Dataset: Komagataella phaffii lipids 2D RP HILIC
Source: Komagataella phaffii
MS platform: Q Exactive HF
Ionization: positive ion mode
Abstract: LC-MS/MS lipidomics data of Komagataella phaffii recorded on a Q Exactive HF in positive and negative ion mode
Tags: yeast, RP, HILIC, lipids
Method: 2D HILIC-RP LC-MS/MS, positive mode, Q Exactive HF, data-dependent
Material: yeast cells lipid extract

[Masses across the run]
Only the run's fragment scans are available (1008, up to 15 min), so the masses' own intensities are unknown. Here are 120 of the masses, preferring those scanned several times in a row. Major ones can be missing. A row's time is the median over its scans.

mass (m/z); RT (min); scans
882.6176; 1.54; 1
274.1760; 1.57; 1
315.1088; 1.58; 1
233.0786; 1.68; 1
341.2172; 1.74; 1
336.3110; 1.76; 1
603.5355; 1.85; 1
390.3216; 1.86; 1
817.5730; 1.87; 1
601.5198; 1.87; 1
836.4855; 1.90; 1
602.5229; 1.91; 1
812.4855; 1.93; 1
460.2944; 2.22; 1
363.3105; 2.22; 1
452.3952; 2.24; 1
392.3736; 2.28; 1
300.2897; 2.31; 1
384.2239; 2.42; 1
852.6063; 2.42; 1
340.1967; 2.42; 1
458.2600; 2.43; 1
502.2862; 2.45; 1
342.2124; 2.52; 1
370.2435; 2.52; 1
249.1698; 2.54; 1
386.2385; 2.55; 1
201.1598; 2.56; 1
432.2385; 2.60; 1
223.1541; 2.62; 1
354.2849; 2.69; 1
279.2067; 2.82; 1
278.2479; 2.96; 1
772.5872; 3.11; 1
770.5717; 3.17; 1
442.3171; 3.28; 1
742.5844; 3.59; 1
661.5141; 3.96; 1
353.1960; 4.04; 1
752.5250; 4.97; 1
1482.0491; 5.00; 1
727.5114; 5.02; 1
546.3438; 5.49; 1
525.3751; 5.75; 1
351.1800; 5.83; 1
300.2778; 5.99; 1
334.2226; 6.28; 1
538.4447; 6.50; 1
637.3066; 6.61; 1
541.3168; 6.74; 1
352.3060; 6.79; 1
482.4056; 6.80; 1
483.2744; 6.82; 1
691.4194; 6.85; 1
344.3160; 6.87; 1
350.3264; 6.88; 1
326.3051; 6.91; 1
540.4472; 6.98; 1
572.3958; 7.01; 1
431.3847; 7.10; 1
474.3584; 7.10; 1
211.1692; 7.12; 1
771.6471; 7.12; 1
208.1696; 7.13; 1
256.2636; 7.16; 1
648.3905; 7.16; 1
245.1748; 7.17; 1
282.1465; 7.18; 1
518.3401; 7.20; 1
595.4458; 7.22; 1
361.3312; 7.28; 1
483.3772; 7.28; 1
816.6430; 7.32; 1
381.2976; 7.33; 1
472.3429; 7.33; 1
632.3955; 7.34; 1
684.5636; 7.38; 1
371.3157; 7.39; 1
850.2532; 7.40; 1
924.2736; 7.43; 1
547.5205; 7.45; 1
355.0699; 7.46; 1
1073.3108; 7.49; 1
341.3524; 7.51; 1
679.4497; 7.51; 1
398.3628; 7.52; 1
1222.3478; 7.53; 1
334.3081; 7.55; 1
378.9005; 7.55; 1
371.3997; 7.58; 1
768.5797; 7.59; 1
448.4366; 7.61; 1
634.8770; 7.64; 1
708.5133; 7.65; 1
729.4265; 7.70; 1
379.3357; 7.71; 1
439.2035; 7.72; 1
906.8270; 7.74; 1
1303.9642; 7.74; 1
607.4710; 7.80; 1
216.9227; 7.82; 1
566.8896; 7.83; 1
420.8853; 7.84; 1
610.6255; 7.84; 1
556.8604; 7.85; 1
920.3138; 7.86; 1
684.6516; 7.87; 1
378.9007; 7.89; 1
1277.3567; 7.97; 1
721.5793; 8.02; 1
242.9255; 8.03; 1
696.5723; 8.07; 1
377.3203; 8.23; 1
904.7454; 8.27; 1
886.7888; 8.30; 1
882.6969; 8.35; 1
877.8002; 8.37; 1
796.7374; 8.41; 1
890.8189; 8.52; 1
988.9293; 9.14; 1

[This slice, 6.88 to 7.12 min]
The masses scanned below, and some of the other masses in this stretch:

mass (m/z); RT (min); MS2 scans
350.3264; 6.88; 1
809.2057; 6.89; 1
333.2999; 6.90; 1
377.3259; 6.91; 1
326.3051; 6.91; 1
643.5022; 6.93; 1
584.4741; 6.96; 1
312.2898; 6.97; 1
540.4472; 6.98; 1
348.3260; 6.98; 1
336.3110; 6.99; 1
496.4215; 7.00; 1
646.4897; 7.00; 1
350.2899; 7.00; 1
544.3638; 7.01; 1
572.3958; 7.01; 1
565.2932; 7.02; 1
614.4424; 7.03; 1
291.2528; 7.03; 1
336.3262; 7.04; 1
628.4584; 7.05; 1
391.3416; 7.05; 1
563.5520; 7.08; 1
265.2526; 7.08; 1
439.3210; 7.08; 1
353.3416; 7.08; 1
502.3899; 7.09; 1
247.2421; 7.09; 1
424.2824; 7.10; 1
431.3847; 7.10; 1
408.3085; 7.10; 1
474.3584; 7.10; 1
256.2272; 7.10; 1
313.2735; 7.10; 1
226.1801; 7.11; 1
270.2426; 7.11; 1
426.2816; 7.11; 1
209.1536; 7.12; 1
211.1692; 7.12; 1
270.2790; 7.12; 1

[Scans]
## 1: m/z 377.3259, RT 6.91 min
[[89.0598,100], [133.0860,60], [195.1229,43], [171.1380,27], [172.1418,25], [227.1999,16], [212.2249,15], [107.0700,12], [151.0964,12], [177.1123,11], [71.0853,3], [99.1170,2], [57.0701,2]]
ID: Likely formula C21H44O5 ([M+H]+, ion C21H45O5+). Confidence 0.94. Likely class: Organooxygen compounds.
Candidates for C21H44O5 [M+H]+, with the chance of each: 2-[2-[2-(2-tridecoxyethoxy)ethoxy]ethoxy]ethanol, CCCCCCCCCCCCCOCCOCCOCCOCCO, p=0.46; something else, p=0.54
Peak assignments: 195.1229: C8H19O5+ (C13H26 lost); 171.1380: C10H19O2+; 151.0964: C6H15O4+; 107.0700: C4H11O3+

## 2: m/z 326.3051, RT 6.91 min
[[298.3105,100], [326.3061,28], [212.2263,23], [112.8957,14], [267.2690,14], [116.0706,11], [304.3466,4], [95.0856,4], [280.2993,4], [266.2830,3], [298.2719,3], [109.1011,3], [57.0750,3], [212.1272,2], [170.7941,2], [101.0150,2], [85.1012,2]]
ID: Ion formula C20H40NO2+; adduct and structure open. Confidence 0.99.
Peak assignments: 326.3061: precursor; 298.3105: C19H40NO+ (CO lost); 267.2690: C18H35O+ (C2H5NO lost); 116.0706: C5H10NO2+

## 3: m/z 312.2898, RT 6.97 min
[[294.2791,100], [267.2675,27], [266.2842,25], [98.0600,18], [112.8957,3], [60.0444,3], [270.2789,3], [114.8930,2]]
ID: Ion formula C19H38NO2+; adduct and structure open. Confidence 0.99.
Peak assignments: 294.2791: C19H36NO+ (H2O lost); 267.2675: C18H35O+ (CH3NO lost); 266.2842: C18H36N+ (CH2O2 lost); 98.0600: C5H8NO+

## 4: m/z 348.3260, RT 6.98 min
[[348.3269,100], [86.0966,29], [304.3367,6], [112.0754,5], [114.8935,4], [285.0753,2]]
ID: Ion formula C23H42NO+; adduct and structure open. Confidence 1.00. Likely class: Piperidines.
Peak assignments: 348.3269: precursor; 112.0754: C6H10NO+; 86.0966: C5H12N+

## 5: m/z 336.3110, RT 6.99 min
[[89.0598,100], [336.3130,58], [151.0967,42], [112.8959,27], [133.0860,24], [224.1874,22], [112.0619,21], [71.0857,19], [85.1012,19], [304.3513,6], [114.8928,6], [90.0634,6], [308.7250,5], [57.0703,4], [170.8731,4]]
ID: Tentatively Triethylene Glycol Monododecyl Ether, CCCCCCCCCCCCOCCOCCOCCO or a related isomer (C18H38O4, [M+NH4]+). Confidence 0.56.
Peak assignments: 336.3130: precursor; 151.0967: C6H15O4+ (C12H27N lost); 85.1012: C6H13+; 71.0857: C5H11+; 57.0703: C4H9+

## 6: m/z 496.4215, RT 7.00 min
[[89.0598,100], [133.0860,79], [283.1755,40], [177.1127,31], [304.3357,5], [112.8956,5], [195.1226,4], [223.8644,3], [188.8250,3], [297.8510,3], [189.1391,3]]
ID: Likely formula C26H54O7 ([M+NH4]+, ion C26H58NO7+). Confidence 0.91. Likely class: Organooxygen compounds.
Peak assignments: 283.1755: C12H27O7+

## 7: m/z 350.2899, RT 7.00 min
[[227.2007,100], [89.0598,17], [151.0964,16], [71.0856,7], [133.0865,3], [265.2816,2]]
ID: Ion formula C18H40NO5+; adduct and structure open. Some main peaks are unassigned, so the spectrum may be mixed.

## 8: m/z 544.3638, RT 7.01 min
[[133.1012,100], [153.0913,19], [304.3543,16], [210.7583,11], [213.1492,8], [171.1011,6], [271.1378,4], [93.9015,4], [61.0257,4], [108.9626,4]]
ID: Tentative composition C32H50NO6+. Confidence 0.69.
Peak assignments: 213.1492: C12H21O3+; 171.1011: C9H15O3+; 153.0913: C9H13O2+; 133.1012: C10H13+

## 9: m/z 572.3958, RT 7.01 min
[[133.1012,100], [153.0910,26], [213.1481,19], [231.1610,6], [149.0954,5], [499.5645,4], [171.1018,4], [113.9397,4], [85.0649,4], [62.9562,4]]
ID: Likely formula C34H50O6 ([M+NH4]+, ion C34H54NO6+). Confidence 0.88.
Peak assignments: 213.1481: C12H21O3+; 171.1018: C9H15O3+; 153.0910: C9H13O2+; 149.0954: C10H13O+; 133.1012: C10H13+; 85.0649: C5H9O+

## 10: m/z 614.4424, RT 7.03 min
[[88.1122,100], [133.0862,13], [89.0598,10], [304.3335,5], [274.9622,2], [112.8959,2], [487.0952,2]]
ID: Small ions: 133.0862 C6H13O3+, 89.0598 C4H9O2+, 88.1122 C5H14N+.

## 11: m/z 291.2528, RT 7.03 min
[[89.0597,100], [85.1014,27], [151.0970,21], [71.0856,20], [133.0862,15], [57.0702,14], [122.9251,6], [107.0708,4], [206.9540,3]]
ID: Tentatively 2-[2-(2-decoxyethoxy)ethoxy]ethanol, CCCCCCCCCCOCCOCCOCCO or a related isomer (C16H34O4, [M+H]+). Confidence 0.52. Likely class: Organooxygen compounds.
Candidates for C16H34O4 [M+H]+, with the chance of each: 2-[2-(2-decoxyethoxy)ethoxy]ethanol, CCCCCCCCCCOCCOCCOCCO, p=0.33; 2-[2-(2-decan-2-yloxyethoxy)ethoxy]ethanol, CCCCCCCCC(C)OCCOCCOCCO, p=0.04; something else, p=0.63
Peak assignments: 151.0970: C6H15O4+ (C10H20 lost); 107.0708: C4H11O3+ (C12H24O lost); 85.1014: C6H13+; 71.0856: C5H11+; 57.0702: C4H9+

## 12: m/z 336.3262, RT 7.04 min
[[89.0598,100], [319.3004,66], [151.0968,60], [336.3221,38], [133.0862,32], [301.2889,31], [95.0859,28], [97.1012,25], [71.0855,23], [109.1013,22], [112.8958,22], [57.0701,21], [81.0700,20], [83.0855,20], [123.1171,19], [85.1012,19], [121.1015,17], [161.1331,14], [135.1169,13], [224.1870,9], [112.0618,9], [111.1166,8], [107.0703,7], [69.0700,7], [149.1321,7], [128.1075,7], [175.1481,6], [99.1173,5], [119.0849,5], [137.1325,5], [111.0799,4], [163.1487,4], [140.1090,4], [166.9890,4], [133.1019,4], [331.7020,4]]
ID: Tentative composition C22H42NO+. This spectrum alone may not be enough to confirm it. Confidence 0.58.
Peak assignments: 319.3004: C22H39O+ (NH3 lost); 301.2889: C22H37+ (H2O + NH3 lost); 175.1481: C13H19+; 163.1487: C12H19+ (C10H23NO lost); 161.1331: C12H17+; 149.1321: C11H17+ (C11H25NO lost); 137.1325: C10H17+ (C12H25NO lost); 135.1169: C10H15+; 133.1019: C10H13+; 128.1075: C7H14NO+; 123.1171: C9H15+; 121.1015: C9H13+; 119.0849: C9H11+; 111.1166: C8H15+; 111.0799: C7H11O+; 109.1013: C8H13+; 99.1173: C7H15+; 97.1012: C7H13+; 95.0859: C7H11+; 85.1012: C6H13+; 83.0855: C6H11+; 81.0700: C6H9+; 71.0855: C5H11+; 69.0700: C5H9+; 57.0701: C4H9+

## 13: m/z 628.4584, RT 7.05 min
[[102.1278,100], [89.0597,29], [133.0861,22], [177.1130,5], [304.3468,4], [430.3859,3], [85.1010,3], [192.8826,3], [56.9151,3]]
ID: Small ions: 133.0861 C6H13O3+, 102.1278 C6H16N+, 89.0597 C4H9O2+.

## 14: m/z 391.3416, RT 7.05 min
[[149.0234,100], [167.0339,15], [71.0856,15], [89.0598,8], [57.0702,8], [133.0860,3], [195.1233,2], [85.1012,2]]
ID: Tentative composition C22H47O5+.

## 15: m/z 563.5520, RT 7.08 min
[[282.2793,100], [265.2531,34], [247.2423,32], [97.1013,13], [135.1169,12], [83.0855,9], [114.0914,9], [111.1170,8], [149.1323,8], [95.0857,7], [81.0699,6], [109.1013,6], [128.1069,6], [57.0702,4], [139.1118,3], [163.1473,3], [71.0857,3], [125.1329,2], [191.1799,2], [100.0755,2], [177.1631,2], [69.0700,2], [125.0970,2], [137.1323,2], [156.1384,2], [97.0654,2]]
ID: Ion formula C36H71N2O2+; adduct and structure open. Confidence 1.00. Likely class: Fatty Acyls.
Peak assignments: 282.2793: C18H36NO+; 265.2531: C18H33O+; 247.2423: C18H31+; 149.1323: C11H17+; 135.1169: C10H15+; 128.1069: C7H14NO+; 114.0914: C6H12NO+; 111.1170: C8H15+; 109.1013: C8H13+; 97.1013: C7H13+; 95.0857: C7H11+; 83.0855: C6H11+; 81.0699: C6H9+

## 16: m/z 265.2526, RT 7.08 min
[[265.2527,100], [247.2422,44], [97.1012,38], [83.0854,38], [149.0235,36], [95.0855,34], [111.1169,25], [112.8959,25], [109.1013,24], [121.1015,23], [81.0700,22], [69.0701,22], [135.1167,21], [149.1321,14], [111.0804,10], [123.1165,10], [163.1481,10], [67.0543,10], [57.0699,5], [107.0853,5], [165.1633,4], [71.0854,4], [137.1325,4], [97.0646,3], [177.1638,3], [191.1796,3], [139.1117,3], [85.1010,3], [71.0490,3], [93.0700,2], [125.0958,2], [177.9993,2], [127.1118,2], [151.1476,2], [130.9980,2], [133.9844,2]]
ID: Ion formula C18H33O+; adduct and structure open. Confidence 1.00.
Peak assignments: 265.2527: precursor; 247.2422: C18H31+ (H2O lost); 191.1796: C14H23+ (C4H10O lost); 177.1638: C13H21+ (C5H12O lost); 165.1633: C12H21+ (C6H12O lost); 163.1481: C12H19+ (C6H14O lost); 151.1476: C11H19+ (C7H14O lost); 149.1321: C11H17+ (C7H16O lost); 139.1117: C9H15O+ (C9H18 lost); 137.1325: C10H17+ (C8H16O lost); 135.1167: C10H15+ (C8H18O lost); 127.1118: C8H15O+ (C10H18 lost); 125.0958: C8H13O+ (C10H20 lost); 123.1165: C9H15+ (C9H18O lost); 121.1015: C9H13+ (C9H20O lost); 111.1169: C8H15+ (C10H18O lost); 111.0804: C7H11O+ (C11H22 lost); 109.1013: C8H13+ (C10H20O lost); 107.0853: C8H11+ (C10H22O lost); 97.1012: C7H13+ (C11H20O lost); 97.0646: C6H9O+ (C12H24 lost); 95.0855: C7H11+ (C11H22O lost); 93.0700: C7H9+ (C11H24O lost); 85.1010: C6H13+ (C12H20O lost); 83.0854: C6H11+ (C12H22O lost); 81.0700: C6H9+ (C12H24O lost); 71.0854: C5H11+ (C13H22O lost); 71.0490: C4H7O+ (C14H26 lost); 69.0701: C5H9+ (C13H24O lost); 67.0543: C5H7+ (C13H26O lost); 57.0699: C4H9+

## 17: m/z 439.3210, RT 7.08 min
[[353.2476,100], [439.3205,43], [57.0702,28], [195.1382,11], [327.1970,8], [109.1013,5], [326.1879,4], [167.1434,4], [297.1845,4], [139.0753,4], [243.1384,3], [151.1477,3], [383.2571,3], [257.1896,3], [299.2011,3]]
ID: Ion formula C29H43O3+; adduct and structure open. Confidence 0.97.
Peak assignments: 439.3205: precursor; 353.2476: C24H33O2+ (C5H10O lost); 327.1970: C21H27O3+ (C8H16 lost); 195.1382: C12H19O2+; 109.1013: C8H13+; 57.0702: C4H9+

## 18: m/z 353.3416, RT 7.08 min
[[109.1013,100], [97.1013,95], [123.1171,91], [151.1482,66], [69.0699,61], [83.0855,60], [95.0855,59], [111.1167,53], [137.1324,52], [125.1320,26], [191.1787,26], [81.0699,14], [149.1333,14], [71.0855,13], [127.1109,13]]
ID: Likely formula C23H44O2 ([M+H]+, ion C23H45O2+). Confidence 0.87.
Peak assignments: 191.1787: C14H23+; 151.1482: C11H19+; 149.1333: C11H17+; 137.1324: C10H17+; 127.1109: C8H15O+; 125.1320: C9H17+; 123.1171: C9H15+; 111.1167: C8H15+; 109.1013: C8H13+; 97.1013: C7H13+; 95.0855: C7H11+; 83.0855: C6H11+; 81.0699: C6H9+; 71.0855: C5H11+; 69.0699: C5H9+

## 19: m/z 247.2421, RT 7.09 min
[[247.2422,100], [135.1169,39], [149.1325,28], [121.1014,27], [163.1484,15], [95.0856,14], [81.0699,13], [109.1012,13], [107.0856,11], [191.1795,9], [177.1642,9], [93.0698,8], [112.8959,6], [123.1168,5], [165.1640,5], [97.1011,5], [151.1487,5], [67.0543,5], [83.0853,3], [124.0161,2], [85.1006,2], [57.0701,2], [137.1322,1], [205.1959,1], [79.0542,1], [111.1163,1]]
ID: Ion formula C18H31+; adduct and structure open. Confidence 1.00.
Peak assignments: 247.2422: precursor; 191.1795: C14H23+ (C4H8 lost); 177.1642: C13H21+ (C5H10 lost); 165.1640: C12H21+ (C6H10 lost); 163.1484: C12H19+ (C6H12 lost); 151.1487: C11H19+ (C7H12 lost); 149.1325: C11H17+ (C7H14 lost); 135.1169: C10H15+ (C8H16 lost); 123.1168: C9H15+ (C9H16 lost); 121.1014: C9H13+ (C9H18 lost); 109.1012: C8H13+ (C10H18 lost); 107.0856: C8H11+ (C10H20 lost); 97.1011: C7H13+ (C11H18 lost); 95.0856: C7H11+ (C11H20 lost); 93.0698: C7H9+ (C11H22 lost); 83.0853: C6H11+ (C12H20 lost); 81.0699: C6H9+ (C12H22 lost); 67.0543: C5H7+ (C13H24 lost)

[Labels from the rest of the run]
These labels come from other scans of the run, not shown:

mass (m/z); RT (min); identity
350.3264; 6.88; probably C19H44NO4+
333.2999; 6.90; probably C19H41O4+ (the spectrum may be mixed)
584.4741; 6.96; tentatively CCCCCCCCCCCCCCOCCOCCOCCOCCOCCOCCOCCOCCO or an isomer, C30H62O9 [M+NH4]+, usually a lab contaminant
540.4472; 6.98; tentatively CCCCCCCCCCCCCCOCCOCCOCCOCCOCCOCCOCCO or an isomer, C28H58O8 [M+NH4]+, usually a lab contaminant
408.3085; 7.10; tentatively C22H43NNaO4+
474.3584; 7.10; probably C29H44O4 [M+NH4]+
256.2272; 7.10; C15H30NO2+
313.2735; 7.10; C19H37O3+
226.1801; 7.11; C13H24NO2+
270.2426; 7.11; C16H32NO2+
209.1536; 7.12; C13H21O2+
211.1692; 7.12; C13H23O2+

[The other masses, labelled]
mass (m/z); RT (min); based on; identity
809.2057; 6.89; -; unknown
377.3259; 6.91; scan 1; probably C21H44O5 [M+H]+
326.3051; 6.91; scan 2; C20H40NO2+
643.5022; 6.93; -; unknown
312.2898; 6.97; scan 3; C19H38NO2+
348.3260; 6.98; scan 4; C23H42NO+
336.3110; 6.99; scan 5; tentatively Triethylene Glycol Monododecyl Ether or an isomer, C18H38O4 [M+NH4]+, usually a lab contaminant
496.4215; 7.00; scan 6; probably C26H54O7 [M+NH4]+
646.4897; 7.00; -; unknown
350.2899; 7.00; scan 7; probably C18H40NO5+ (the spectrum may be mixed)
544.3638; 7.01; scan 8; tentatively C32H50NO6+
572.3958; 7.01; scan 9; probably C34H50O6 [M+NH4]+
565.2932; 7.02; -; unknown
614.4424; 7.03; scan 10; unknown
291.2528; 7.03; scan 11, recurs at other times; tentatively 2-[2-(2-decoxyethoxy)ethoxy]ethanol or an isomer, C16H34O4 [M+H]+, usually a lab contaminant (perhaps background, or a peak's tail)
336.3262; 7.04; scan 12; tentatively C22H42NO+
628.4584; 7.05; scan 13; unknown
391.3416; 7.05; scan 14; tentatively C22H47O5+
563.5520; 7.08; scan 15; C36H71N2O2+
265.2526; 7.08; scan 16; C18H33O+
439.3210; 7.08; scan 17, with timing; probably [M+H-H2O]+ of the molecule that gives 474.3584 (C29H44O4)
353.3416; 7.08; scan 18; probably C23H44O2 [M+H]+
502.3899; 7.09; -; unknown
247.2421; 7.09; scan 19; C18H31+
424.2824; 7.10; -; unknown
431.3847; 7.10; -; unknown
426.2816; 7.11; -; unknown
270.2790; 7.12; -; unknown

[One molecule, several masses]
- At 7.10 min, 2 masses probably come from one molecule, C29H44O4: 474.3584 [M+NH4]+ and 439.3210 [M+H-H2O]+.